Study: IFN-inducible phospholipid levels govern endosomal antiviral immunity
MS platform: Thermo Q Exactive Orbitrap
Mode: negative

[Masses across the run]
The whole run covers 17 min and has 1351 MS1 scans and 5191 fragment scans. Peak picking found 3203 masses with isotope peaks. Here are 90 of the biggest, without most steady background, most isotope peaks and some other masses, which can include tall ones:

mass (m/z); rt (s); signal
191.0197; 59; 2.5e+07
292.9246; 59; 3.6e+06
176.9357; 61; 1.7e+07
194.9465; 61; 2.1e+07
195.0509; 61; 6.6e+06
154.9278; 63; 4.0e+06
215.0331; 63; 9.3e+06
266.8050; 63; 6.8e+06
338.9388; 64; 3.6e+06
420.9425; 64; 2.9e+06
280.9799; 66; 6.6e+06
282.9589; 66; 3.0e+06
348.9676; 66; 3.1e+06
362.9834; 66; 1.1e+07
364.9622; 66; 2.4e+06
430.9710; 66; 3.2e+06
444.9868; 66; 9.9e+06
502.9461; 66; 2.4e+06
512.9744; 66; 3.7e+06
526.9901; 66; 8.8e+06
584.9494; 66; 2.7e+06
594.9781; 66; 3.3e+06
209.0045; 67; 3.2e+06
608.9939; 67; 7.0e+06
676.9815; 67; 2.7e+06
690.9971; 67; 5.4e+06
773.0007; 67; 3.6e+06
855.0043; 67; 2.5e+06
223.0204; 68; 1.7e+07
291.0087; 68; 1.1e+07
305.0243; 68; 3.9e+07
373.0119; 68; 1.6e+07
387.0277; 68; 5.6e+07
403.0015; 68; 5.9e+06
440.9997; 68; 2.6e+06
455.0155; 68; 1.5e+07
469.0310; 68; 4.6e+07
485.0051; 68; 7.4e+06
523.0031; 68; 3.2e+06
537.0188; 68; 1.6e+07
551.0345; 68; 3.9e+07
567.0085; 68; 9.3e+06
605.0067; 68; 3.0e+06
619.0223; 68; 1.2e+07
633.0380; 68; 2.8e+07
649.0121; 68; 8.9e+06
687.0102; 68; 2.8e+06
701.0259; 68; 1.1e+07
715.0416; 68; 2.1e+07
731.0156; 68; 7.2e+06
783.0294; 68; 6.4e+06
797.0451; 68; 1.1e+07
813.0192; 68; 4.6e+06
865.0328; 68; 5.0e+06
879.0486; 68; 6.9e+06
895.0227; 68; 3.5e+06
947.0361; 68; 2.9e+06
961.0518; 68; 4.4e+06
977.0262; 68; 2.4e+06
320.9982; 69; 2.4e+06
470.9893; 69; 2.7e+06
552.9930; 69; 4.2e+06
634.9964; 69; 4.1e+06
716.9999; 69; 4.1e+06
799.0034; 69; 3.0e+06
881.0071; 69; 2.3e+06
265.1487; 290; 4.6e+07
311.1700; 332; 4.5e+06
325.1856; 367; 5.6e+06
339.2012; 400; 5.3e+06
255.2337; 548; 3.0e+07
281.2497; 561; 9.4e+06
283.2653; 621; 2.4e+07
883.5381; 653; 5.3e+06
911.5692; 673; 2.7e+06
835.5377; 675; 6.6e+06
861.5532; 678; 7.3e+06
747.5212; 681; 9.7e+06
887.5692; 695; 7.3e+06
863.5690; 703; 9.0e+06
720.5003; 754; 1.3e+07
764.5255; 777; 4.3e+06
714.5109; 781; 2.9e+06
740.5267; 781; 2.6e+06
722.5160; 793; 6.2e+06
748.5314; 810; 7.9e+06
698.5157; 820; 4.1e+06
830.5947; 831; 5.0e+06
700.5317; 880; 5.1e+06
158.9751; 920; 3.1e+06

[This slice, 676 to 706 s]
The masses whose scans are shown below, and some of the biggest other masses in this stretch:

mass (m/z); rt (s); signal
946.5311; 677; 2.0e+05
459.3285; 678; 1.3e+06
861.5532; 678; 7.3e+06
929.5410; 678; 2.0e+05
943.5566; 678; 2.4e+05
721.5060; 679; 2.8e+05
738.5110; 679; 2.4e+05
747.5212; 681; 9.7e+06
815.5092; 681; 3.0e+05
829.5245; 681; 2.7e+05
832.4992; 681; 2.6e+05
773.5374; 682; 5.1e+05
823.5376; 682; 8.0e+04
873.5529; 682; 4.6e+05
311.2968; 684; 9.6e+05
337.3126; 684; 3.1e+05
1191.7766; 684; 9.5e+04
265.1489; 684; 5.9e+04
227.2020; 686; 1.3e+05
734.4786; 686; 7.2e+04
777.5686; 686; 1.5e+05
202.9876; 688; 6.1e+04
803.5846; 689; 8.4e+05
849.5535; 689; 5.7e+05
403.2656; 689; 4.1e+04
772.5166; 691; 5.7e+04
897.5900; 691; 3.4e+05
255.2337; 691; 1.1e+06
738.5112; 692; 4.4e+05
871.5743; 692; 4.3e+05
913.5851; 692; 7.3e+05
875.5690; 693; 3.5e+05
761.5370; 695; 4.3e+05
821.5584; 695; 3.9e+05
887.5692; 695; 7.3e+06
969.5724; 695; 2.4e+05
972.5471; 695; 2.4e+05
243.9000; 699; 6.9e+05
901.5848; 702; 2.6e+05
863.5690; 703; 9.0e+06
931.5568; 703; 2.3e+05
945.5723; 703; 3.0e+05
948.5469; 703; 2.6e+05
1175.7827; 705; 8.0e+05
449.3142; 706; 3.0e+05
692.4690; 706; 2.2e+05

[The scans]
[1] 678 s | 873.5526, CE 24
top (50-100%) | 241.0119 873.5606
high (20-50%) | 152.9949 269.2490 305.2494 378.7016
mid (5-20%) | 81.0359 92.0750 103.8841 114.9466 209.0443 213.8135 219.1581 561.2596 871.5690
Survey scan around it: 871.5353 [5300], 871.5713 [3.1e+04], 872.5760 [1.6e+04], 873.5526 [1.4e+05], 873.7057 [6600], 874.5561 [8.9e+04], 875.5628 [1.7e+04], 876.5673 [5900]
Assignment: phosphatidylinositol; PI 17:0_20:3; C46H83O13P; [M-H]-.
Annotated peaks: 241.0119 C6H10O8P- | 269.2490 C17H33O2- | 305.2494 C20H33O2- | 873.5606 precursor

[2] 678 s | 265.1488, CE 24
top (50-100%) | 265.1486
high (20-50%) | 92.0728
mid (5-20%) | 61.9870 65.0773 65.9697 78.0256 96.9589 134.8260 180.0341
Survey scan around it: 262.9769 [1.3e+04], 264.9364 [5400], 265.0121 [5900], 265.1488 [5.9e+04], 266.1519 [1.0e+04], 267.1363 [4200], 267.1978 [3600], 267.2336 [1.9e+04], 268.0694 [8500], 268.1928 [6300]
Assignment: Best ion formula, uncertain: C12H25O4S-.

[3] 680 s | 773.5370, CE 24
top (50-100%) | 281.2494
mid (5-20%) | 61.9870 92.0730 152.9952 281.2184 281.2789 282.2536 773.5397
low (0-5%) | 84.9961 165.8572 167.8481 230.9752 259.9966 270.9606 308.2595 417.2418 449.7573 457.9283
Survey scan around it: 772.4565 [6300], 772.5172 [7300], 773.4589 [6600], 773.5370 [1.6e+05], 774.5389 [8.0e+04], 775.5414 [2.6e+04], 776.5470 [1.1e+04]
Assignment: PG 18:1_18:1, C42H79O10P, [M-H]-; phosphatidylglycerol (or its isomer BMP) by its class-specific fragments. Chain lengths come from the fragments; sn-positions and double-bond positions are open.
Annotated peaks: 152.9952 C3H6O5P- | 281.2494 C18H33O2- | 417.2418 C21H38O6P- | 773.5397 precursor

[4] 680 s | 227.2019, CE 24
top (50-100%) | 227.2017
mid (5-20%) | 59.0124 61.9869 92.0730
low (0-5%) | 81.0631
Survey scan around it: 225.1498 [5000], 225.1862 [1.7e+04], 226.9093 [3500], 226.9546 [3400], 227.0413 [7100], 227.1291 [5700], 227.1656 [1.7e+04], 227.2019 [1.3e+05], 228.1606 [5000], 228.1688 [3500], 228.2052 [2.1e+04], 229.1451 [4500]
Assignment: Best ion formula, uncertain: C14H27O2-. May be an in-source fragment.

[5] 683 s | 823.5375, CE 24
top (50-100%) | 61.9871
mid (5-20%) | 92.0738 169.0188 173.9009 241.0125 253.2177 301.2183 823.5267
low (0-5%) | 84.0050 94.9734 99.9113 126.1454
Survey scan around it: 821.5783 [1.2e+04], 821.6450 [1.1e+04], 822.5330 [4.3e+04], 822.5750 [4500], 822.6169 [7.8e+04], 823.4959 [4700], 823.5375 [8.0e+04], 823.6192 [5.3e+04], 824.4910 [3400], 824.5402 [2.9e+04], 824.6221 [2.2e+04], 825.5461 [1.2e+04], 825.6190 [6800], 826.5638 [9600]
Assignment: Best ion formula, uncertain: C42H80O13P-. Much of the strong signal is not assigned to this ion.

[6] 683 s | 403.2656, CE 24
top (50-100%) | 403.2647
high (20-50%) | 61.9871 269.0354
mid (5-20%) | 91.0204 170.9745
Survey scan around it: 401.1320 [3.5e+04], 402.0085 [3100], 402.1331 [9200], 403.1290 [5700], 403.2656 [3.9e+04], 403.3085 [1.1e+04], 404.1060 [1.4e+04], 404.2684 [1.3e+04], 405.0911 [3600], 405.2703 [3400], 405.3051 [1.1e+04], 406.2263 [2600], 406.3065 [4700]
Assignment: Ion formula C28H35O2-; adduct and structure open. May be an in-source fragment.

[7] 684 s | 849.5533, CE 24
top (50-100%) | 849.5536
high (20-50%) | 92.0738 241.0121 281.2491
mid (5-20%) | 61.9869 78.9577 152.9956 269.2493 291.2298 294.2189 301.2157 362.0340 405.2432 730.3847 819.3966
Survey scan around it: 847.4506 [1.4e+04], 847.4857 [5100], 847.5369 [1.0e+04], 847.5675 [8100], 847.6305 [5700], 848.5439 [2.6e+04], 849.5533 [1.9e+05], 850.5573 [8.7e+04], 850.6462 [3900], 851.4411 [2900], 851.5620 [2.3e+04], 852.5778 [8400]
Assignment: Level 3: PI 17:0_18:1 | C44H83O13P | [M-H]-.
Annotated peaks: 152.9956 C3H6O5P- | 241.0121 C6H10O8P- | 269.2493 C17H33O2- | 281.2491 C18H33O2- | 405.2432 C27H33O3- | 849.5536 precursor

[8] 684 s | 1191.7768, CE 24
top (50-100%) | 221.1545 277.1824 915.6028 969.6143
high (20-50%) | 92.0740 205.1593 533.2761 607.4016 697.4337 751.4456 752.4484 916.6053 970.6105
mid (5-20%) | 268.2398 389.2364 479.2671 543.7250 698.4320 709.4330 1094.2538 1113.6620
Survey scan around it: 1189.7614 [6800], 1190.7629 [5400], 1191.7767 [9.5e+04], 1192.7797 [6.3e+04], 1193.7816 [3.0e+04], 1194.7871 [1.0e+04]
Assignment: Best ion formula, uncertain: C73H107O13-. Confidence 0.57.
Annotated peaks: 205.1593 C14H21O- | 221.1545 C14H21O2- | 277.1824 C17H25O3- | 479.2671 C26H39O8- | 697.4337 C41H61O9- | 709.4330 C42H61O9- | 751.4456 C44H63O10- | 915.6028 C56H83O10- | 969.6143 C59H85O11-

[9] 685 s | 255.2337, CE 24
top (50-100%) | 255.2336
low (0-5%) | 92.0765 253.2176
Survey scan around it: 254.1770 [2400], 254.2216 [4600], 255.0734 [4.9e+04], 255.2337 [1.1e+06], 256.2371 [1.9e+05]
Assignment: Best ion formula, uncertain: C16H31O2-. May be an in-source fragment.

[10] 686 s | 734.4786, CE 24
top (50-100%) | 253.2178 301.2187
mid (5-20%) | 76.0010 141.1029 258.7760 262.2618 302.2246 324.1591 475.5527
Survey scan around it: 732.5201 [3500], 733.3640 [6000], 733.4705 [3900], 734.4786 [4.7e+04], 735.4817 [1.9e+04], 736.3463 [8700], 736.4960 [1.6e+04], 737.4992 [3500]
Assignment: Likely the lipid PE 36:6 (C41H70NO8P, [M-H]-). Confidence 0.80.
Annotated peaks: 253.2178 C16H29O2- | 301.2187 C20H29O2- | 324.1591 C13H27NO6P-

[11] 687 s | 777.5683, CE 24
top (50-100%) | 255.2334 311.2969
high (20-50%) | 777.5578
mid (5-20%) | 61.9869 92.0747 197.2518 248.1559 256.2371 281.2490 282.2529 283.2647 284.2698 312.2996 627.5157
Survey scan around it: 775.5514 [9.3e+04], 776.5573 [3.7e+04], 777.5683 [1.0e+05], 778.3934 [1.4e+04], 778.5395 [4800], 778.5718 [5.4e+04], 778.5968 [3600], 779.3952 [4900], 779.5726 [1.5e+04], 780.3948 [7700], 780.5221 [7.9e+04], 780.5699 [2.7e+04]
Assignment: Ion formula C42H82O10P-; adduct and structure open. Confidence 0.97. Likely class: Glycerophospholipids.
Annotated peaks: 255.2334 C16H31O2- | 281.2490 C18H33O2- | 283.2647 C18H35O2- | 311.2969 C20H39O2- | 777.5578 precursor

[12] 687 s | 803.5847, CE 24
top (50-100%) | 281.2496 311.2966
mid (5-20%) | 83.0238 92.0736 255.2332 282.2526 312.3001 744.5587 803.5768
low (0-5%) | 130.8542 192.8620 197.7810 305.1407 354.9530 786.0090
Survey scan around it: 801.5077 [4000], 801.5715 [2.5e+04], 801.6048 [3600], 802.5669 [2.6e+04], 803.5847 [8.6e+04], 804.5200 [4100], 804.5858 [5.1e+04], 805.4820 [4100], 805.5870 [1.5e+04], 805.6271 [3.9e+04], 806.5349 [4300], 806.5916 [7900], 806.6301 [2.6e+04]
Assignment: C44H84O10P-; most likely C44H85O10P as [M-H]-. No structure assigned. Confidence 0.95. Likely class: Glycerophospholipids.
Annotated peaks: 255.2332 C16H31O2- | 281.2496 C18H33O2- | 305.1407 C17H21O5- | 311.2966 C20H39O2- | 803.5768 precursor

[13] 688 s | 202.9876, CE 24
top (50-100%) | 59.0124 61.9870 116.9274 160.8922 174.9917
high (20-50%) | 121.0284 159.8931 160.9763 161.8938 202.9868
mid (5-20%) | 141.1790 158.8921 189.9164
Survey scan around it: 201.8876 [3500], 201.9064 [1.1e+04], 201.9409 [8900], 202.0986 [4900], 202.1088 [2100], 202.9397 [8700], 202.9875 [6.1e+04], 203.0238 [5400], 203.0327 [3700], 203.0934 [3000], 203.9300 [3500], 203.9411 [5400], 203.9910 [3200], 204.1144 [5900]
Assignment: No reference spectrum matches. No confident formula. Precursor loses CO to 174.9917, C2H2O to 160.9763.

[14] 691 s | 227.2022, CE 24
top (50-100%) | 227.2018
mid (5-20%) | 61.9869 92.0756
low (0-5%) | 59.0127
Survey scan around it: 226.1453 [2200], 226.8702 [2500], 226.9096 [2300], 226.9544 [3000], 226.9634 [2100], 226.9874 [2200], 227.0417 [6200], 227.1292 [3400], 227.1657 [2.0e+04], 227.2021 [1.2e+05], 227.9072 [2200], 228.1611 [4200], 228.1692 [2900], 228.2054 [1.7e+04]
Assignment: Best ion formula, uncertain: C14H27O2-. May be an in-source fragment.

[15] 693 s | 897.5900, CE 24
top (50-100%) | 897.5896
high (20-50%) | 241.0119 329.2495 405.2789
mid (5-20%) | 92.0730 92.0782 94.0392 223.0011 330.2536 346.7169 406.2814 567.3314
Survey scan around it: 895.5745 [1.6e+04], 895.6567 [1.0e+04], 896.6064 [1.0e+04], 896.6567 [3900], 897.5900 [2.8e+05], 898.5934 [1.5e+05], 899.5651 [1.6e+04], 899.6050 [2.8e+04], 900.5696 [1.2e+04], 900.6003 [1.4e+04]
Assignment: Ion formula C49H86O12P-; adduct and structure open. Confidence 1.00. Likely class: Glycerophospholipids.
Annotated peaks: 223.0011 C6H8O7P- | 241.0119 C6H10O8P- | 329.2495 C22H33O2- | 405.2789 C21H42O5P- | 567.3314 C27H52O10P- | 897.5896 precursor

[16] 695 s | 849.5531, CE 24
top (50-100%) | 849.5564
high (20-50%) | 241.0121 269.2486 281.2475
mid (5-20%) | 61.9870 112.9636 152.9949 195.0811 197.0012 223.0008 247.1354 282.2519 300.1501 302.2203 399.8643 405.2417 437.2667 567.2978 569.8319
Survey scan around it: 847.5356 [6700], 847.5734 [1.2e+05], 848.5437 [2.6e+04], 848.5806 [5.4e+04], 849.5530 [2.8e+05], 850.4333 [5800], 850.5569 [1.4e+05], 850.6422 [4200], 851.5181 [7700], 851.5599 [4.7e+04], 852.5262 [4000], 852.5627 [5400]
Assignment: Ion formula C44H82O13P-; adduct and structure open. Confidence 1.00. Likely class: Glycerophospholipids.
Annotated peaks: 195.0811 C14H11O- | 197.0012 C8H6O4P- | 223.0008 C6H8O7P- | 241.0121 C6H10O8P- | 247.1354 C15H19O3- | 269.2486 C17H33O2- | 300.1501 C15H25O4P-• | 405.2417 C20H38O6P- | 849.5564 precursor

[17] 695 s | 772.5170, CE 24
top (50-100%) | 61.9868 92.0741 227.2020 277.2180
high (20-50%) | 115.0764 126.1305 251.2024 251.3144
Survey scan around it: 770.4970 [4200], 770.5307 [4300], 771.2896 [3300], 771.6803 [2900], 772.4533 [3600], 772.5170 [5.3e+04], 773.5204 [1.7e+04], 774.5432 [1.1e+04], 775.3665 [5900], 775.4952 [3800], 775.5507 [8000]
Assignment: Best ion formula, uncertain: C41H75NO10P-. Much of the strong signal is not assigned to this ion.

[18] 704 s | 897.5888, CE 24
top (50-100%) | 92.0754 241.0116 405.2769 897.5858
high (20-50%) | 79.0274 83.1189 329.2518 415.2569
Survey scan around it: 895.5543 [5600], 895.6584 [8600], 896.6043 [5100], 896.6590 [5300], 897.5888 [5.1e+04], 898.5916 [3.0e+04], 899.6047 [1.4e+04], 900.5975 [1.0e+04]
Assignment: Tentatively the lipid PI O-40:5 (C49H87O12P, [M-H]-). This scan alone may not settle the call. Confidence 0.68.
Annotated peaks: 241.0116 C6H10O8P- | 897.5858 precursor

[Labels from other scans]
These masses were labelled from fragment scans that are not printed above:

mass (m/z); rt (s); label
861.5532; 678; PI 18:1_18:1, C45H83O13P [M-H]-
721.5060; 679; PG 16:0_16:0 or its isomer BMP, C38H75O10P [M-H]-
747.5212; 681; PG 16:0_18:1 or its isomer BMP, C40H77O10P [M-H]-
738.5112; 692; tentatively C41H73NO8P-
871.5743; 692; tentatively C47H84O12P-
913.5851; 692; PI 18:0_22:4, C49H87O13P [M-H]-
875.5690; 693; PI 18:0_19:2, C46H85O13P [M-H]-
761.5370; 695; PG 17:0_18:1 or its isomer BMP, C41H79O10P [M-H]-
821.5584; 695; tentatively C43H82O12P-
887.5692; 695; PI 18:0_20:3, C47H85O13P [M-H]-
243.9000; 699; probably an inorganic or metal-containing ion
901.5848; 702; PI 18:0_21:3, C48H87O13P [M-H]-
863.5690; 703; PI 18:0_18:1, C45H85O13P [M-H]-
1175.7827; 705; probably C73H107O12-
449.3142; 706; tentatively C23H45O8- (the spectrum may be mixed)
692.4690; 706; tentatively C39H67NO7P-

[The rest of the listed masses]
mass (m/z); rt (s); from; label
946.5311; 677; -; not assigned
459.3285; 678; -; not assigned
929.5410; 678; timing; probably [M-H+HCOONa]- of the molecule that gives 861.5532 (PI 18:1_18:1)
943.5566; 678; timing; probably [M-H+CH3COONa]- of the molecule that gives 861.5532 (PI 18:1_18:1)
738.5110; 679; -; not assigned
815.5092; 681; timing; probably [M-H+HCOONa]- of the molecule that gives 747.5212 (PG 16:0_18:1 or its isomer BMP)
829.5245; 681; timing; probably [M-H+CH3COONa]- of the molecule that gives 747.5212 (PG 16:0_18:1 or its isomer BMP)
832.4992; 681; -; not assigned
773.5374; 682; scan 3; PG 18:1_18:1 or its isomer BMP, C42H79O10P [M-H]-
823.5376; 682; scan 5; tentatively C42H80O13P- (the spectrum may be mixed)
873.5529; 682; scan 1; PI 17:0_20:3, C46H83O13P [M-H]-
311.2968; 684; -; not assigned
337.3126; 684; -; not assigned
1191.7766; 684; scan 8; tentatively C73H107O13-
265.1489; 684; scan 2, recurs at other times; tentatively C12H25O4S- (perhaps background, or a peak's tail)
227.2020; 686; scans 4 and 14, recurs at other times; tentatively C14H27O2- (perhaps background, or a peak's tail)
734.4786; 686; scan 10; likely PE 36:6, C41H70NO8P [M-H]-
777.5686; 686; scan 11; C42H82O10P-
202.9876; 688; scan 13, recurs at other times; not assigned (perhaps background, or a peak's tail)
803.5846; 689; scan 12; probably C44H85O10P [M-H]-
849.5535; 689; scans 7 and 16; PI 17:0_18:1, C44H83O13P [M-H]-
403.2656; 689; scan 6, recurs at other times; probably C28H35O2- (perhaps background, or a peak's tail)
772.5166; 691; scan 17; tentatively C41H75NO10P- (the spectrum may be mixed)
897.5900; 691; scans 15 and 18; tentatively PI O-40:5, C49H87O12P [M-H]-
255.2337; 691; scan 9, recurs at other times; tentatively C16H31O2- (perhaps background, or a peak's tail)
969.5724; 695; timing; probably [M-H+CH3COONa]- of the molecule that gives 887.5692 (PI 18:0_20:3)
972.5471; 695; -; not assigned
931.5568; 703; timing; probably [M-H+HCOONa]- of the molecule that gives 863.5690 (PI 18:0_18:1)
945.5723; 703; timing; probably [M-H+CH3COONa]- of the molecule that gives 863.5690 (PI 18:0_18:1)
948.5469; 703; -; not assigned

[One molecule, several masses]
- At 678 s, 3 masses probably come from one molecule, PI 18:1_18:1 (C45H83O13P): 861.5532 [M-H]-, 929.5410 [M-H+HCOONa]- and 943.5566 [M-H+CH3COONa]-.
- At 681 s, 3 masses probably come from one molecule, PG 16:0_18:1 or its isomer BMP (C40H77O10P): 747.5212 [M-H]-, 815.5092 [M-H+HCOONa]- and 829.5245 [M-H+CH3COONa]-.
- At 695 s, 2 masses probably come from one molecule, PI 18:0_20:3 (C47H85O13P): 887.5692 [M-H]- and 969.5724 [M-H+CH3COONa]-.
- At 703 s, 3 masses probably come from one molecule, PI 18:0_18:1 (C45H85O13P): 863.5690 [M-H]-, 931.5568 [M-H+HCOONa]- and 945.5723 [M-H+CH3COONa]-.